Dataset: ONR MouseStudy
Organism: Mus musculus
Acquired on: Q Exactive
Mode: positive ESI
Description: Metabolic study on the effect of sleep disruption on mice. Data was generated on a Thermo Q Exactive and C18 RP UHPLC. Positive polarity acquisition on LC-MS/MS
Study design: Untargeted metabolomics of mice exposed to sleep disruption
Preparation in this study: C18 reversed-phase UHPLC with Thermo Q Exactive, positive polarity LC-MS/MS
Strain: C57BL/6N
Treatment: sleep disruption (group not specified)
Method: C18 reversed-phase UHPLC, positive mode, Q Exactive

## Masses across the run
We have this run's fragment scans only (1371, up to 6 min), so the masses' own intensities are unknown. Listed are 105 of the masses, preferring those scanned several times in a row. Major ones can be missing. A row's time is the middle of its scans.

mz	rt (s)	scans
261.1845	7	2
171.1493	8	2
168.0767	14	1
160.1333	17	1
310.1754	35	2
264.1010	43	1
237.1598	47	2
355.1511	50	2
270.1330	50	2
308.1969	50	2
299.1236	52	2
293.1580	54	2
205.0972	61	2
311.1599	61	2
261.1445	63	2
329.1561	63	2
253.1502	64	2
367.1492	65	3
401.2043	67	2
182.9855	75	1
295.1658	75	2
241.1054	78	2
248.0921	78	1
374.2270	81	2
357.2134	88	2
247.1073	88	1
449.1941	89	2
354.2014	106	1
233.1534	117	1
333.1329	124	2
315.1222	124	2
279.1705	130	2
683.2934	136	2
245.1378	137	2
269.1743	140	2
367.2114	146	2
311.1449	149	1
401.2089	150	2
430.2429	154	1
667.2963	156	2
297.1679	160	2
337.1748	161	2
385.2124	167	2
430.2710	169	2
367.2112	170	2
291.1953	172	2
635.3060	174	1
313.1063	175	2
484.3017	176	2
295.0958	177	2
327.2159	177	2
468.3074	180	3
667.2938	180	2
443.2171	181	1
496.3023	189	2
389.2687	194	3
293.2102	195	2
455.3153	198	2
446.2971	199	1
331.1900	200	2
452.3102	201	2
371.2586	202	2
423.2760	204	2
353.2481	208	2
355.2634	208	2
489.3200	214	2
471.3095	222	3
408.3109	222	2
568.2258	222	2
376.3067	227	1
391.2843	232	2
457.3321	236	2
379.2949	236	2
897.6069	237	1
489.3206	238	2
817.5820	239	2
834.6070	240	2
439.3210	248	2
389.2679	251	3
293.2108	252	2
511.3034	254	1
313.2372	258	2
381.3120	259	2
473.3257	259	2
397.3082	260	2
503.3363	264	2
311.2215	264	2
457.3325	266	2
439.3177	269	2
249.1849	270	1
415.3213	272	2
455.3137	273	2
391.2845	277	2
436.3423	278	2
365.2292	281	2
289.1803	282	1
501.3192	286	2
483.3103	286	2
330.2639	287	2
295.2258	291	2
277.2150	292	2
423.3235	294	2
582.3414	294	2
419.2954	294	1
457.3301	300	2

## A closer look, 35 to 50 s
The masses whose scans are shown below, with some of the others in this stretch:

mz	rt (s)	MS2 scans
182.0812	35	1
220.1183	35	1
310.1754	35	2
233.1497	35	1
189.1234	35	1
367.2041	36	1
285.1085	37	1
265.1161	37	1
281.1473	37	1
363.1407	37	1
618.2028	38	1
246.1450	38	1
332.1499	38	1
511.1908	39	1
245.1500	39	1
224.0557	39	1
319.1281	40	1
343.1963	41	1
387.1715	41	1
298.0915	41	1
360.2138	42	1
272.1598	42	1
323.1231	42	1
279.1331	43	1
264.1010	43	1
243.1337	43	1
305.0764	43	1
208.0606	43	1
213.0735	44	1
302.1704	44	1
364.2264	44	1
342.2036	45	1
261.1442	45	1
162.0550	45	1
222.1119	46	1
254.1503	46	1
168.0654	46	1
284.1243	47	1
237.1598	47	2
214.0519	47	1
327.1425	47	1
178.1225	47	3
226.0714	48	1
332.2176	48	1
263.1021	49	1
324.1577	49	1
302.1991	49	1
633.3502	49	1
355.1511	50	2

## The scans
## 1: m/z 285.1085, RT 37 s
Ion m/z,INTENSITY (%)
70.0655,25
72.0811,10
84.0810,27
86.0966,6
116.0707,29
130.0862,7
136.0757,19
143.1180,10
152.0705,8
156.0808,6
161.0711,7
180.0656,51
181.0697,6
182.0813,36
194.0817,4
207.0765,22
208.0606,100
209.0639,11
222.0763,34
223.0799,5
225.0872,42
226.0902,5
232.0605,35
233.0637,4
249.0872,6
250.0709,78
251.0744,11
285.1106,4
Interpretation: Ion formula C12H17N2O6+; adduct and structure open. Estimated probability 0.99.
Fragment ions: 285.1106: C12H17N2O6+ precursor; 250.0709: C12H12NO5+ (H2O + NH3 lost); 249.0872: C12H13N2O4+ (2 H2O lost); 232.0605: C12H10NO4+ (2 H2O + NH3 lost); 225.0872: C10H13N2O4+ (C2H4O2 lost); 222.0763: C11H12NO4+ (CH5NO2 lost); 208.0606: C10H10NO4+ (C2H7NO2 lost); 207.0765: C10H11N2O3+ (C2H6O3 lost); 194.0817: C10H12NO3+ (C2H5NO3 lost); 182.0813: C9H12NO3+ (C3H5NO3 lost); 180.0656: C9H10NO3+ (C3H7NO3 lost); 161.0711: C9H9N2O+ (C3H8O5 lost); 156.0808: C11H10N+; 152.0705: C8H10NO2+ (C4H7NO4 lost); 136.0757: C8H10NO+ (C4H7NO5 lost); 130.0862: C6H12NO2+ (C6H5NO4 lost); 116.0707: C5H10NO2+ (C7H7NO4 lost); 86.0966: C5H12N+ (C7H5NO6 lost); 84.0810: C5H10N+; 72.0811: C4H10N+; 70.0655: C4H8N+

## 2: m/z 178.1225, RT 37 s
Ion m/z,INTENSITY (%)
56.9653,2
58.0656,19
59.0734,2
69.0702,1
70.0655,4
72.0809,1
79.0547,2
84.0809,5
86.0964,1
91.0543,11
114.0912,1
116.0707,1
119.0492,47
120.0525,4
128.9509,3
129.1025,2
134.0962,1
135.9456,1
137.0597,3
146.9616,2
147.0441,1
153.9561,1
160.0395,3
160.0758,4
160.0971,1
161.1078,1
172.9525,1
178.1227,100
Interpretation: Ion formula C11H16NO+; adduct and structure open. Estimated probability 1.00.
Fragment ions: 178.1227: C11H16NO+ precursor; 119.0492: C8H7O+ (C3H9N lost); 91.0543: C7H7+ (C4H9NO lost); 84.0809: C5H10N+ (C6H6O lost); 70.0655: C4H8N+ (C7H8O lost); 58.0656: C3H8N+ (C8H8O lost)
Chance of each structure for C11H16NO [M]+: (2-formylphenyl)methyl-trimethylazanium, C[N+](C)(C)Cc1ccccc1C=O (0.38); (3-formylphenyl)methyl-trimethylazanium, C[N+](C)(C)Cc1cccc(C=O)c1 (0.18); trimethyl(phenacyl)azanium, C[N+](C)(C)CC(=O)c1ccccc1 (0.08); (4-formylphenyl)methyl-trimethylazanium, C[N+](C)(C)Cc1ccc(C=O)cc1 (0.05); something else (0.31)

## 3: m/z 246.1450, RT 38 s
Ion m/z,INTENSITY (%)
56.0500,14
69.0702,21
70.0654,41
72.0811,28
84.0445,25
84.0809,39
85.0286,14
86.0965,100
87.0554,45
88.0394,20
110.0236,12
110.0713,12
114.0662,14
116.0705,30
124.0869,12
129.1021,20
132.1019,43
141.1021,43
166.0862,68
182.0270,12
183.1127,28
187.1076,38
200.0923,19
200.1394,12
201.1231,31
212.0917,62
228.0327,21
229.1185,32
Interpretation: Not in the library, but it fragments like aspartylleucine (CC(C)CC(NC(=O)C(N)CC(=O)O)C(=O)O) offset by -0.9840 = +HN -O. So [M+H]+ of C10H19N3O4. The formula is firmer than the structure.
Fragment ions: 229.1185: C10H17N2O4+ (NH3 lost); 201.1231: C9H17N2O3+ (CH3NO lost); 200.1394: C9H18N3O2+ (CH2O2 lost); 187.1076: C8H15N2O3+ (C2H5NO lost); 183.1127: C9H15N2O2+ (CH5NO2 lost); 166.0862: C9H12NO2+; 141.1021: C7H13N2O+ (C3H7NO3 lost); 132.1019: C6H14NO2+ (C4H6N2O2 lost); 129.1021: C6H13N2O+ (C4H7NO3 lost); 116.0705: C5H10NO2+ (C5H10N2O2 lost); 114.0662: C4H8N3O+ (C6H12O3 lost); 110.0713: C5H8N3+ (C5H12O4 lost); 110.0236: C5H4NO2+; 88.0394: C3H6NO2+ (C7H14N2O2 lost); 87.0554: C3H7N2O+ (C7H13NO3 lost); 86.0965: C5H12N+ (C5H8N2O4 lost); 84.0809: C5H10N+ (C5H10N2O4 lost); 84.0445: C4H6NO+ (C6H14N2O3 lost); 72.0811: C4H10N+ (C6H10N2O4 lost); 70.0654: C4H8N+ (C6H12N2O4 lost); 69.0702: C5H9+ (C5H11N3O4 lost); 56.0500: C3H6N+ (C7H14N2O4 lost)

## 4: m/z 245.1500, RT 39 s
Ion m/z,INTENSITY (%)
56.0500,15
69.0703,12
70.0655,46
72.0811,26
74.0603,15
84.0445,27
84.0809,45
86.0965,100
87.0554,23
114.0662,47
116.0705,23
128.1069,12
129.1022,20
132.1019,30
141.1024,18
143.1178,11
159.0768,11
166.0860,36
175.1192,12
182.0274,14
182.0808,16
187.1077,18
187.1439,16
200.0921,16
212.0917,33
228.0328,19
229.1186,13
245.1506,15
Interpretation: C11H21N2O4+; most likely C11H20N2O4 as [M+H]+. No structure assigned. Estimated probability 0.94. Class: Carboxylic acids and derivatives.
Fragment ions: 245.1506: C11H21N2O4+ precursor; 229.1186: C10H17N2O4+ (CH4 lost); 200.0921: C9H14NO4+ (C2H7N lost); 187.1439: C9H19N2O2+ (C2H2O2 lost); 187.1077: C8H15N2O3+ (C3H6O lost); 182.0808: C9H12NO3+; 166.0860: C9H12NO2+; 159.0768: C6H11N2O3+ (C5H10O lost); 143.1178: C7H15N2O+ (C4H6O3 lost); 141.1024: C7H13N2O+ (C4H8O3 lost); 132.1019: C6H14NO2+ (C5H7NO2 lost); 129.1022: C6H13N2O+ (C5H8O3 lost); 128.1069: C7H14NO+ (C4H7NO3 lost); 116.0705: C5H10NO2+ (C6H11NO2 lost); 87.0554: C3H7N2O+ (C8H14O3 lost); 86.0965: C5H12N+ (C6H9NO4 lost); 84.0809: C5H10N+ (C6H11NO4 lost); 84.0445: C4H6NO+ (C7H15NO3 lost); 74.0603: C3H8NO+ (C8H13NO3 lost); 72.0811: C4H10N+ (C7H11NO4 lost); 70.0655: C4H8N+ (C7H13NO4 lost); 69.0703: C5H9+ (C6H12N2O4 lost); 56.0500: C3H6N+ (C8H15NO4 lost)

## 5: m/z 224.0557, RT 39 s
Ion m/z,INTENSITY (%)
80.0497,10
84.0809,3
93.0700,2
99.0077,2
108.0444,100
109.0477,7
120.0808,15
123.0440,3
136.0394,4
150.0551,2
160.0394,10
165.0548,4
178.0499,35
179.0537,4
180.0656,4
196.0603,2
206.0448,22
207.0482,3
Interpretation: C10H10NO5+; most likely C10H9NO5 as [M+H]+. No structure assigned. Estimated probability 0.74.
Fragment ions: 206.0448: C10H8NO4+ (H2O lost); 178.0499: C9H8NO3+ (CH2O2 lost); 160.0394: C9H6NO2+ (CH2O2 + H2O lost); 108.0444: C6H6NO+ (C4H4O4 lost); 80.0497: C5H6N+ (C5H4O5 lost)
Chance of each structure for C10H9NO5 [M+H]+: O=Cc1ccc2n1C(CC(=O)O)C(=O)OC2 (in silico) (0.09); O=C1C=CC(=NC(CC(=O)O)C(=O)O)C=C1 (in silico) (0.04); something else (0.87)

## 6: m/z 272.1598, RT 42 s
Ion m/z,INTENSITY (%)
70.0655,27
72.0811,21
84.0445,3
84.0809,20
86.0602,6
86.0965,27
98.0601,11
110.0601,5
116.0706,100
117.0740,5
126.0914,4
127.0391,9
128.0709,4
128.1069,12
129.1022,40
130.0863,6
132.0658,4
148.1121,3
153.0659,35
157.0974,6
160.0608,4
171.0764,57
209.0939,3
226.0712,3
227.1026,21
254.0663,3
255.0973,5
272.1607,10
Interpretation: C12H22N3O4+; most likely C12H21N3O4 as [M+H]+. No structure assigned. Estimated probability 0.98. Class: Carboxylic acids and derivatives.
Fragment ions: 272.1607: C12H22N3O4+ precursor; 227.1026: C10H15N2O4+ (C2H7N lost); 171.0764: C7H11N2O3+ (C5H11NO lost); 160.0608: C6H10NO4+ (C6H12N2 lost); 157.0974: C7H13N2O2+ (C5H9NO2 lost); 153.0659: C7H9N2O2+ (C5H13NO2 lost); 130.0863: C6H12NO2+ (C6H10N2O2 lost); 129.1022: C6H13N2O+ (C6H9NO3 lost); 128.1069: C7H14NO+ (C5H8N2O3 lost); 127.0391: C6H7O3+ (C6H15N3O lost); 126.0914: C7H12NO+ (C5H10N2O3 lost); 116.0706: C5H10NO2+ (C7H12N2O2 lost); 110.0601: C6H8NO+ (C6H14N2O3 lost); 98.0601: C5H8NO+ (C7H14N2O3 lost); 86.0965: C5H12N+ (C7H10N2O4 lost); 86.0602: C4H8NO+ (C8H14N2O3 lost); 84.0809: C5H10N+ (C7H12N2O4 lost); 72.0811: C4H10N+; 70.0655: C4H8N+
Chance of each structure for C12H21N3O4 [M+H]+: Gly-Val-Pro, CC(C)C(NC(=O)CN)C(=O)N1CCCC1C(=O)O (0.13); CCC(C)C(NC(N)=O)C(=O)N1CCCC1C(=O)O (in silico) (0.04); something else (0.83)

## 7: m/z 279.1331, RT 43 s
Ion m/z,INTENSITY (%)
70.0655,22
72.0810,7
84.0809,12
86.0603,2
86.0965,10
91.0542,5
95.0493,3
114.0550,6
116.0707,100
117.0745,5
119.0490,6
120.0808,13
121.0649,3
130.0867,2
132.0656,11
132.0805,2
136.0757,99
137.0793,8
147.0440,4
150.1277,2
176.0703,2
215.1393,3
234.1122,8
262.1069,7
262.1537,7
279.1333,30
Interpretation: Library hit: tyrosyl-proline; C14H18N2O4; [M+H]+; NC(Cc1ccc(O)cc1)C(=O)N1CCCC1C(=O)O. Stereochemistry is not determined. Compound class: Carboxylic acids and derivatives.
Fragment ions: 279.1333: C14H19N2O4+ precursor; 262.1069: C14H16NO4+ (NH3 lost); 234.1122: C13H16NO3+ (CH3NO lost); 176.0703: C10H10NO2+ (C4H9NO2 lost); 147.0440: C9H7O2+ (C5H12N2O2 lost); 136.0757: C8H10NO+ tyrosine immonium; 132.0805: C9H10N+ (C5H9NO4 lost); 132.0656: C5H10NO3+ (C9H9NO lost); 121.0649: C8H9O+ (C6H10N2O3 lost); 120.0808: C8H10N+ phenylalanine immonium; 119.0490: C8H7O+ (C6H12N2O3 lost); 116.0707: C5H10NO2+ from *N1CCCC1C(=O)O; 114.0550: C5H8NO2+ from *N1CCCC1C(=O)O; 91.0542: C7H7+ benzyl/tropylium; 86.0965: C5H12N+ (C9H7NO4 lost); 84.0809: C5H10N+ (C9H9NO4 lost); 72.0810: C4H10N+; 70.0655: C4H8N+ pyrrolinium (proline/pyrrolidine immonium)

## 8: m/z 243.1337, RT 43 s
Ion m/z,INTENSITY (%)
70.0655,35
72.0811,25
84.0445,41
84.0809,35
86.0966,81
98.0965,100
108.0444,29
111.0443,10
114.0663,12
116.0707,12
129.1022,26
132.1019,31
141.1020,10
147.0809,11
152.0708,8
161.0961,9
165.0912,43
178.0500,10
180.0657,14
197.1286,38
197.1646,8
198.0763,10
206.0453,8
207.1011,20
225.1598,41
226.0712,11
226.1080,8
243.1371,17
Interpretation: Tentative composition C11H19N2O4+. Estimated probability 0.88. Class: Carboxylic acids and derivatives.
Fragment ions: 226.1080: C11H16NO4+ (NH3 lost); 198.0763: C9H12NO4+ (C2H7N lost); 197.1286: C10H17N2O2+ (CH2O2 lost); 180.0657: C9H10NO3+; 165.0912: C10H13O2+ (CH6N2O2 lost); 152.0708: C8H10NO2+ (C3H9NO2 lost); 147.0809: C10H11O+; 141.1020: C7H13N2O+ (C4H6O3 lost); 132.1019: C6H14NO2+ (C5H5NO2 lost); 129.1022: C6H13N2O+ (C5H6O3 lost); 116.0707: C5H10NO2+ (C6H9NO2 lost); 111.0443: C6H7O2+ (C5H12N2O2 lost); 108.0444: C6H6NO+ (C5H13NO3 lost); 98.0965: C6H12N+ (C5H7NO4 lost); 86.0966: C5H12N+ (C6H7NO4 lost); 84.0809: C5H10N+ (C6H9NO4 lost); 84.0445: C4H6NO+ (C7H13NO3 lost); 72.0811: C4H10N+ (C7H9NO4 lost); 70.0655: C4H8N+ (C7H11NO4 lost)

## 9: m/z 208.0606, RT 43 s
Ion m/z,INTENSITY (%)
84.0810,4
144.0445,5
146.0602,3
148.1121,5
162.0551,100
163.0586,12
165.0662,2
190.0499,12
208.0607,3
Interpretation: Ion formula C10H10NO4+; adduct and structure open. Estimated probability 1.00.
Fragment ions: 208.0607: C10H10NO4+ precursor; 190.0499: C10H8NO3+ (H2O lost); 162.0551: C9H8NO2+ (CH2O2 lost); 144.0445: C9H6NO+ (CH2O2 + H2O lost)

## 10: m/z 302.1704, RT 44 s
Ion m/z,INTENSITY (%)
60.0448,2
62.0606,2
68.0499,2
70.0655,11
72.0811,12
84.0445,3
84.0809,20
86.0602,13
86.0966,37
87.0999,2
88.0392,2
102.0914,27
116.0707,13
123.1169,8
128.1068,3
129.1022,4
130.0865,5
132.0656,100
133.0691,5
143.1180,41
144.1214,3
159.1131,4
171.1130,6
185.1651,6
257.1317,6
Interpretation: C13H24N3O5+; most likely C13H23N3O5 as [M+H]+. No structure assigned. Estimated probability 0.94. Class: Carboxylic acids and derivatives.
Fragment ions: 185.1651: C10H21N2O+ (C3H3NO4 lost); 171.1130: C8H15N2O2+ (C5H9NO3 lost); 159.1131: C7H15N2O2+ (C6H9NO3 lost); 143.1180: C7H15N2O+ (C6H9NO4 lost); 132.0656: C5H10NO3+ (C8H14N2O2 lost); 130.0865: C6H12NO2+ (C7H12N2O3 lost); 129.1022: C6H13N2O+ (C7H11NO4 lost); 123.1169: C9H15+ (C4H9N3O5 lost); 116.0707: C5H10NO2+ (C8H14N2O3 lost); 102.0914: C5H12NO+; 86.0966: C5H12N+; 86.0602: C4H8NO+; 84.0809: C5H10N+; 72.0811: C4H10N+; 70.0655: C4H8N+
Chance of each structure for C13H23N3O5 [M+H]+: CC(C)CC(NC(=O)CN)C(=O)N1CC(O)CC1C(=O)O (0.27); CCC(C)C(NC(=O)CN)C(=O)N1CC(O)CC1C(=O)O (in silico) (0.06); something else (0.67)

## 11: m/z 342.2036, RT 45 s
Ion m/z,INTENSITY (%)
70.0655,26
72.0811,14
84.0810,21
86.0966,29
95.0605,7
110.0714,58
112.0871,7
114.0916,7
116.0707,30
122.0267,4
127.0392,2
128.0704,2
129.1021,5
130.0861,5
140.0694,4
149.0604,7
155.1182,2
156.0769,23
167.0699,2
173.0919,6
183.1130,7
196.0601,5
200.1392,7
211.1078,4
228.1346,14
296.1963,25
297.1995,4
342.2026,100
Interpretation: C16H28N3O5+; most likely C16H27N3O5 as [M+H]+. No structure assigned. This scan alone may not settle the call. Estimated probability 0.79.
Fragment ions: 342.2026: C16H28N3O5+ precursor; 296.1963: C15H26N3O3+ (CH2O2 lost); 228.1346: C10H18N3O3+ (C6H10O2 lost); 211.1078: C10H15N2O3+ (C6H13NO2 lost); 200.1392: C9H18N3O2+ (C7H10O3 lost); 196.0601: C9H10NO4+ (C7H18N2O lost); 183.1130: C9H15N2O2+ (C7H13NO3 lost); 173.0919: C7H13N2O3+ (C9H15NO2 lost); 156.0769: C6H10N3O2+ (C10H18O3 lost); 149.0604: C9H9O2+ (C7H19N3O3 lost); 130.0861: C6H12NO2+; 129.1021: C6H13N2O+; 127.0392: C6H7O3+; 116.0707: C5H10NO2+; 114.0916: C6H12NO+; 112.0871: C5H10N3+; 110.0714: C5H8N3+; 95.0605: C5H7N2+; 86.0966: C5H12N+; 84.0810: C5H10N+; 72.0811: C4H10N+; 70.0655: C4H8N+
Chance of each structure for C16H27N3O5 [M+H]+: CCC(C)C(NC(=O)C1CC(O)CN1C(=O)C1CCCN1)C(=O)O (in silico) (0.06); CC(C)CC(NC(=O)C1CC(O)CN1C(=O)C1CCCN1)C(=O)O (in silico) (0.04); something else (0.90)

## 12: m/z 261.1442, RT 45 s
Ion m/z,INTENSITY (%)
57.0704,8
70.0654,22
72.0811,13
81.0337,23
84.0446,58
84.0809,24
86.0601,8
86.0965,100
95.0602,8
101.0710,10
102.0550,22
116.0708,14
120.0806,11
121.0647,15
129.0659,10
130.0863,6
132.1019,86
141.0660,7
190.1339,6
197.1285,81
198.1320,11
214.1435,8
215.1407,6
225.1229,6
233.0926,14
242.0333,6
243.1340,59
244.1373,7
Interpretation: C11H21N2O5+; most likely C11H20N2O5 as [M+H]+. No structure assigned. Estimated probability 0.97. Class: Carboxylic acids and derivatives.
Fragment ions: 243.1340: C11H19N2O4+ (H2O lost); 225.1229: C11H17N2O3+ (2 H2O lost); 197.1285: C10H17N2O2+ (CH2O2 + H2O lost); 141.0660: C6H9N2O2+ (C5H12O3 lost); 132.1019: C6H14NO2+ (C5H7NO3 lost); 130.0863: C6H12NO2+ (C5H9NO3 lost); 129.0659: C5H9N2O2+ (C6H12O3 lost); 121.0647: C8H9O+; 120.0806: C8H10N+; 116.0708: C5H10NO2+ (C6H11NO3 lost); 102.0550: C4H8NO2+ (C7H13NO3 lost); 101.0710: C4H9N2O+ (C7H12O4 lost); 95.0602: C5H7N2+ (C6H14O5 lost); 86.0965: C5H12N+ (C6H9NO5 lost); 86.0601: C4H8NO+ (C7H13NO4 lost); 84.0809: C5H10N+ (C6H11NO5 lost); 84.0446: C4H6NO+ (C7H15NO4 lost); 81.0337: C5H5O+ (C6H16N2O4 lost); 72.0811: C4H10N+ (C7H11NO5 lost); 70.0654: C4H8N+ (C7H13NO5 lost); 57.0704: C4H9+
Chance of each structure for C11H20N2O5 [M+H]+: Glu-Leu, CC(C)CC(NC(=O)C(N)CCC(=O)O)C(=O)O (0.19); glutamylisoleucine, CCC(C)C(NC(=O)C(N)CCC(=O)O)C(=O)O (0.10); something else (0.71)

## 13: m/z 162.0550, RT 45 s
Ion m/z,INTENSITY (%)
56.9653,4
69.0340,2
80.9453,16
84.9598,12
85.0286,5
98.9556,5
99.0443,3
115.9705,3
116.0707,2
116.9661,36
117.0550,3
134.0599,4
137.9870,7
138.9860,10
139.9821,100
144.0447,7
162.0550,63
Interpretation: Tentative composition C9H8NO2+. Possibly formed in the source. Some main peaks are unassigned, so the spectrum may be mixed.

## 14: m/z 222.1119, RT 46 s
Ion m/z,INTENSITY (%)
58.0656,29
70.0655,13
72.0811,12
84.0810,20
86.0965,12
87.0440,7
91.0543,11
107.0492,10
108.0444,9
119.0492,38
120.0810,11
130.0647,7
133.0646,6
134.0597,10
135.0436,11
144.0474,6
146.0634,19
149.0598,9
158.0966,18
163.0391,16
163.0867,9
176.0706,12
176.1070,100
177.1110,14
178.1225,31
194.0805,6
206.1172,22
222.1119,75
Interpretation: C12H16NO3+; most likely C12H15NO3 as [M+H]+. No structure assigned. Estimated probability 0.88.
Fragment ions: 222.1119: C12H16NO3+ precursor; 194.0805: C10H12NO3+ (C2H4 lost); 178.1225: C11H16NO+ (CO2 lost); 176.1070: C11H14NO+ (CH2O2 lost); 176.0706: C10H10NO2+ (C2H6O lost); 163.0391: C9H7O3+ (C3H9N lost); 158.0966: C11H12N+ (CH2O2 + H2O lost); 149.0598: C9H9O2+ (C3H7NO lost); 135.0436: C8H7O2+ (C4H9NO lost); 134.0597: C8H8NO+ (C4H8O2 lost); 133.0646: C9H9O+ (C3H7NO2 lost); 130.0647: C9H8N+ (C3H8O3 lost); 120.0810: C8H10N+ (C4H6O3 lost); 119.0492: C8H7O+ (C4H9NO2 lost); 108.0444: C6H6NO+ (C6H10O2 lost); 107.0492: C7H7O+ (C5H9NO2 lost); 91.0543: C7H7+ (C5H9NO3 lost); 87.0440: C4H7O2+ (C8H9NO lost); 86.0965: C5H12N+ (C7H4O3 lost); 84.0810: C5H10N+ (C7H6O3 lost); 72.0811: C4H10N+ (C8H6O3 lost); 70.0655: C4H8N+ (C8H8O3 lost); 58.0656: C3H8N+ (C9H8O3 lost)

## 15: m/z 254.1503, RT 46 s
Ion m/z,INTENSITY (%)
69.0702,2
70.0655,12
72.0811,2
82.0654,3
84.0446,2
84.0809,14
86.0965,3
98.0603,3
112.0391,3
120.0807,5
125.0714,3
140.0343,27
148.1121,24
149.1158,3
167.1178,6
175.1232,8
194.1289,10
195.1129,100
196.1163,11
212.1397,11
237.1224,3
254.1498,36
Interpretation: Ion formula C12H20N3O3+; adduct and structure open. Estimated probability 0.99. Class: Carboxylic acids and derivatives.
Fragment ions: 254.1498: C12H20N3O3+ precursor; 212.1397: C10H18N3O2+ (C2H2O lost); 195.1129: C10H15N2O2+ (C2H5NO lost); 194.1289: C10H16N3O+ (C2H4O2 lost); 175.1232: C11H15N2+ (CH5NO3 lost); 167.1178: C9H15N2O+ (C3H5NO2 lost); 148.1121: C10H14N+ (C2H6N2O3 lost); 140.0343: C6H6NO3+ (C6H14N2 lost); 120.0807: C8H10N+ (C4H10N2O3 lost); 84.0809: C5H10N+ (C7H10N2O3 lost); 70.0655: C4H8N+ (C8H12N2O3 lost)

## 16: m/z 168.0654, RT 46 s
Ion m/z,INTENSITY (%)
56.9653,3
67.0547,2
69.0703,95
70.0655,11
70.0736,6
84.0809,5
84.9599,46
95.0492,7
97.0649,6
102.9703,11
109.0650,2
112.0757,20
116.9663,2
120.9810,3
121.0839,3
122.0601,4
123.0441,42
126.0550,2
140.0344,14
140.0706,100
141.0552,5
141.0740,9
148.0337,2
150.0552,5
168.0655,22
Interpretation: Ion formula C8H10NO3+; adduct and structure open. Estimated probability 0.99.
Fragment ions: 168.0655: C8H10NO3+ precursor; 150.0552: C8H8NO2+ (H2O lost); 141.0552: C7H9O3+ (HCN lost); 140.0706: C7H10NO2+ (CO lost); 140.0344: C6H6NO3+ (C2H4 lost); 123.0441: C7H7O2+ (CH3NO lost); 112.0757: C6H10NO+ (C2O2 lost); 97.0649: C6H9O+ (C2HNO2 lost); 95.0492: C6H7O+ (C2H3NO2 lost); 84.0809: C5H10N+ (C3O3 lost); 70.0655: C4H8N+ (C4H2O3 lost); 69.0703: C5H9+ (C3HNO3 lost)

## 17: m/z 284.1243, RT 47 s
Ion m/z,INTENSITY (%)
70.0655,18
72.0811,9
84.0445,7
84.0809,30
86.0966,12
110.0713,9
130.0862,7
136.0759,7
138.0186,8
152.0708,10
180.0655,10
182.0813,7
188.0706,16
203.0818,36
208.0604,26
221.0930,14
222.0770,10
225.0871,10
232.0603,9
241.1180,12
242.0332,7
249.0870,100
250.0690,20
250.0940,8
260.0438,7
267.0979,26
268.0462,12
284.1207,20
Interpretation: Ion formula C12H18N3O5+; adduct and structure open. Estimated probability 0.99.
Fragment ions: 267.0979: C12H15N2O5+ (NH3 lost); 249.0870: C12H13N2O4+ (H2O + NH3 lost); 241.1180: C11H17N2O4+ (HNCO lost); 225.0871: C10H13N2O4+ (C2H5NO lost); 222.0770: C11H12NO4+ (CH6N2O lost); 221.0930: C11H13N2O3+ (CH5NO2 lost); 208.0604: C10H10NO4+ (C2H8N2O lost); 203.0818: C11H11N2O2+; 188.0706: C11H10NO2+; 182.0813: C9H12NO3+ (C3H6N2O2 lost); 180.0655: C9H10NO3+ (C3H8N2O2 lost); 152.0708: C8H10NO2+ (C4H8N2O3 lost); 138.0186: C6H4NO3+ (C6H14N2O2 lost); 136.0759: C8H10NO+ (C4H8N2O4 lost); 130.0862: C6H12NO2+ (C6H6N2O3 lost); 110.0713: C5H8N3+ (C7H10O5 lost); 86.0966: C5H12N+ (C7H6N2O5 lost); 84.0809: C5H10N+; 84.0445: C4H6NO+; 72.0811: C4H10N+; 70.0655: C4H8N+

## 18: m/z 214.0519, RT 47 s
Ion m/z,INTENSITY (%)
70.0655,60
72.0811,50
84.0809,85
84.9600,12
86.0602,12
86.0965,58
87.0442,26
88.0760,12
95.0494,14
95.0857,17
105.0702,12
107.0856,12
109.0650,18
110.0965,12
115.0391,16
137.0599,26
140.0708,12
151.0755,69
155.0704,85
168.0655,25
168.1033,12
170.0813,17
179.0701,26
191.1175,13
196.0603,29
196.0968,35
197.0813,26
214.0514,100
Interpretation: Low-mass fragments fit 155.0704 C8H11O3+, 140.0708 C7H10NO2+, 115.0391 C5H7O3+, 110.0965 C7H12N+, 109.0650 C7H9O+, 107.0856 C8H11+, 105.0702 C8H9+, 95.0857 C7H11+, 95.0494 C6H7O+, 88.0760 C4H10NO+, 87.0442 C4H7O2+, 86.0602 C4H8NO+, 84.0809 C5H10N+, 72.0811 C4H10N+, 70.0655 C4H8N+. No formula scored well. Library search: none.

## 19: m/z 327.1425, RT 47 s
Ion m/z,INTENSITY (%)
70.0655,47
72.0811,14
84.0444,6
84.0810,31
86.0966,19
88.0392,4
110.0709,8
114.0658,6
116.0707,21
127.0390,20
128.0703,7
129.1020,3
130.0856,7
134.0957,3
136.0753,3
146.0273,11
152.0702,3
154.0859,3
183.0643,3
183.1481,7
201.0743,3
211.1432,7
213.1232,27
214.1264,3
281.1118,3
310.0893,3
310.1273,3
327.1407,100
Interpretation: Low-mass fragments fit 134.0957 C9H12N+, 116.0707 C5H10NO2+, 114.0658 C4H8N3O+, 110.0709 C5H8N3+, 88.0392 C3H6NO2+, 86.0966 C5H12N+, 84.0810 C5H10N+, 84.0444 C4H6NO+, 72.0811 C4H10N+, 70.0655 C4H8N+. No formula scored well. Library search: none.

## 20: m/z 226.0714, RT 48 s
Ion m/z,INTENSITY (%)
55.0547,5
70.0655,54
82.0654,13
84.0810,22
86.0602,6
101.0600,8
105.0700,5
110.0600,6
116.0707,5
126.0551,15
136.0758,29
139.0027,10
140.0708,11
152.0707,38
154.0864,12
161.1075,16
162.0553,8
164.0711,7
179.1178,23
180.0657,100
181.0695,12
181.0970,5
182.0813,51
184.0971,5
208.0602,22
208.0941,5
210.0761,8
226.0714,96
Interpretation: C10H12NO5+; most likely C10H11NO5 as [M+H]+. No structure assigned. Estimated probability 0.85.
Fragment ions: 226.0714: C10H12NO5+ precursor; 208.0602: C10H10NO4+ (H2O lost); 182.0813: C9H12NO3+ (CO2 lost); 180.0657: C9H10NO3+ (CH2O2 lost); 164.0711: C9H10NO2+ (CH2O3 lost); 162.0553: C9H8NO2+ (CH2O2 + H2O lost); 154.0864: C8H12NO2+ (C2O3 lost); 152.0707: C8H10NO2+ (C2H2O3 lost); 140.0708: C7H10NO2+ (C3H2O3 lost); 136.0758: C8H10NO+ (C2H2O4 lost); 126.0551: C6H8NO2+ (C4H4O3 lost); 110.0600: C6H8NO+ (C4H4O4 lost); 105.0700: C8H9+ (C2H3NO5 lost); 101.0600: C5H9O2+ (C5H3NO3 lost); 86.0602: C4H8NO+ (C6H4O4 lost); 82.0654: C5H8N+ (C5H4O5 lost); 70.0655: C4H8N+ (C6H4O5 lost); 55.0547: C4H7+ (C6H5NO5 lost)

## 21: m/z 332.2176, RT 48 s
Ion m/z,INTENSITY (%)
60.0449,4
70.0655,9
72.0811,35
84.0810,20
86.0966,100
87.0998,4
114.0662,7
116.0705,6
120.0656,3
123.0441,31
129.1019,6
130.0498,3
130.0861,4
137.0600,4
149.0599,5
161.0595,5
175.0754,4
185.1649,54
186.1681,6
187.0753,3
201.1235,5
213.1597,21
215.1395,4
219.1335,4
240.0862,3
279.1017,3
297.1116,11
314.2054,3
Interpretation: C15H30N3O5+; most likely C15H29N3O5 as [M+H]+. No structure assigned. Estimated probability 0.95.
Fragment ions: 213.1597: C11H21N2O2+ (C4H9NO3 lost); 201.1235: C9H17N2O3+ (C6H13NO2 lost); 185.1649: C10H21N2O+ (C5H9NO4 lost); 161.0595: C10H9O2+; 149.0599: C9H9O2+; 137.0600: C8H9O2+; 130.0861: C6H12NO2+; 129.1019: C6H13N2O+; 123.0441: C7H7O2+; 116.0705: C5H10NO2+; 114.0662: C4H8N3O+; 86.0966: C5H12N+; 84.0810: C5H10N+; 72.0811: C4H10N+; 70.0655: C4H8N+
Chance of each structure for C15H29N3O5 [M+H]+: Leu-Val-Thr, CC(C)CC(N)C(=O)NC(C(=O)NC(C(=O)O)C(C)O)C(C)C (0.09); Ile-Val-Thr, CCC(C)C(N)C(=O)NC(C(=O)NC(C(=O)O)C(C)O)C(C)C (0.03); something else (0.88)

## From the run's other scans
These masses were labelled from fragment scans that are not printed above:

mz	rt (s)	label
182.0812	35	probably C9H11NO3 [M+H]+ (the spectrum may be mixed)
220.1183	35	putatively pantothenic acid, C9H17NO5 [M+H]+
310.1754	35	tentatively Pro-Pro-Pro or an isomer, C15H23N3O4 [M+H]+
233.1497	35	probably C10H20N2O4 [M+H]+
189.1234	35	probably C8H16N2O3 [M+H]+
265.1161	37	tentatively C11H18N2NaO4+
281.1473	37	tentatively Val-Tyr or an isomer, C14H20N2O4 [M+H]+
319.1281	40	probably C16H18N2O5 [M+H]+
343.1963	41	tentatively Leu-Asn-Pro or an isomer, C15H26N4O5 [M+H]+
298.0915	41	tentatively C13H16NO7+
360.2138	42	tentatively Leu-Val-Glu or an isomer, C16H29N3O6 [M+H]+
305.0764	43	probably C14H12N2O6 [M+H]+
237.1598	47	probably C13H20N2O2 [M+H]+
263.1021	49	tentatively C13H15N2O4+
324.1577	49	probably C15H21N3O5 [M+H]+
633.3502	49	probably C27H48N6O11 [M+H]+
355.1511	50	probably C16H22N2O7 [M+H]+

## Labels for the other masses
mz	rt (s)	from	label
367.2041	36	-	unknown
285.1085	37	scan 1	C12H17N2O6+
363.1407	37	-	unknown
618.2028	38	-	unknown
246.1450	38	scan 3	probably C10H19N3O4 [M+H]+
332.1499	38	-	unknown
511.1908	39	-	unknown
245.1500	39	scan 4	probably C11H20N2O4 [M+H]+
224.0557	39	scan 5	probably C10H9NO5 [M+H]+
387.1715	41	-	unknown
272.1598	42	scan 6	probably C12H21N3O4 [M+H]+
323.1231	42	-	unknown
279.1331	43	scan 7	putatively tyrosyl-proline, C14H18N2O4 [M+H]+
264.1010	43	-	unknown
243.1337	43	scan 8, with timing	probably [M+H-H2O]+ of the molecule that gives 261.1442 (C11H20N2O5)
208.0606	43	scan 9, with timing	probably [M+H-H2O]+ of the molecule that gives 226.0714 (C10H11NO5)
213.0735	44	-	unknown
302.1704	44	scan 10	probably C13H23N3O5 [M+H]+
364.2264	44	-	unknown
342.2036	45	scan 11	probably C16H27N3O5 [M+H]+
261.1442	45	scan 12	probably C11H20N2O5 [M+H]+
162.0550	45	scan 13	tentatively C9H8NO2+ (the spectrum may be mixed)
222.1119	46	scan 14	probably C12H15NO3 [M+H]+
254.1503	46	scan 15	C12H20N3O3+
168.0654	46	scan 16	C8H10NO3+
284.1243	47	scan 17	C12H18N3O5+
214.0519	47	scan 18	unknown
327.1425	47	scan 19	unknown
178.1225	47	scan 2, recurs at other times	C11H16NO+ (perhaps background, or a peak's tail)
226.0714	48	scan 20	probably C10H11NO5 [M+H]+
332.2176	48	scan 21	probably C15H29N3O5 [M+H]+
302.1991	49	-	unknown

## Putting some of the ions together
- At 45 s, 2 masses probably come from one molecule, C11H20N2O5: 261.1442 [M+H]+ and 243.1337 [M+H-H2O]+.
- At 48 s, 2 masses probably come from one molecule, C10H11NO5: 226.0714 [M+H]+ and 208.0606 [M+H-H2O]+.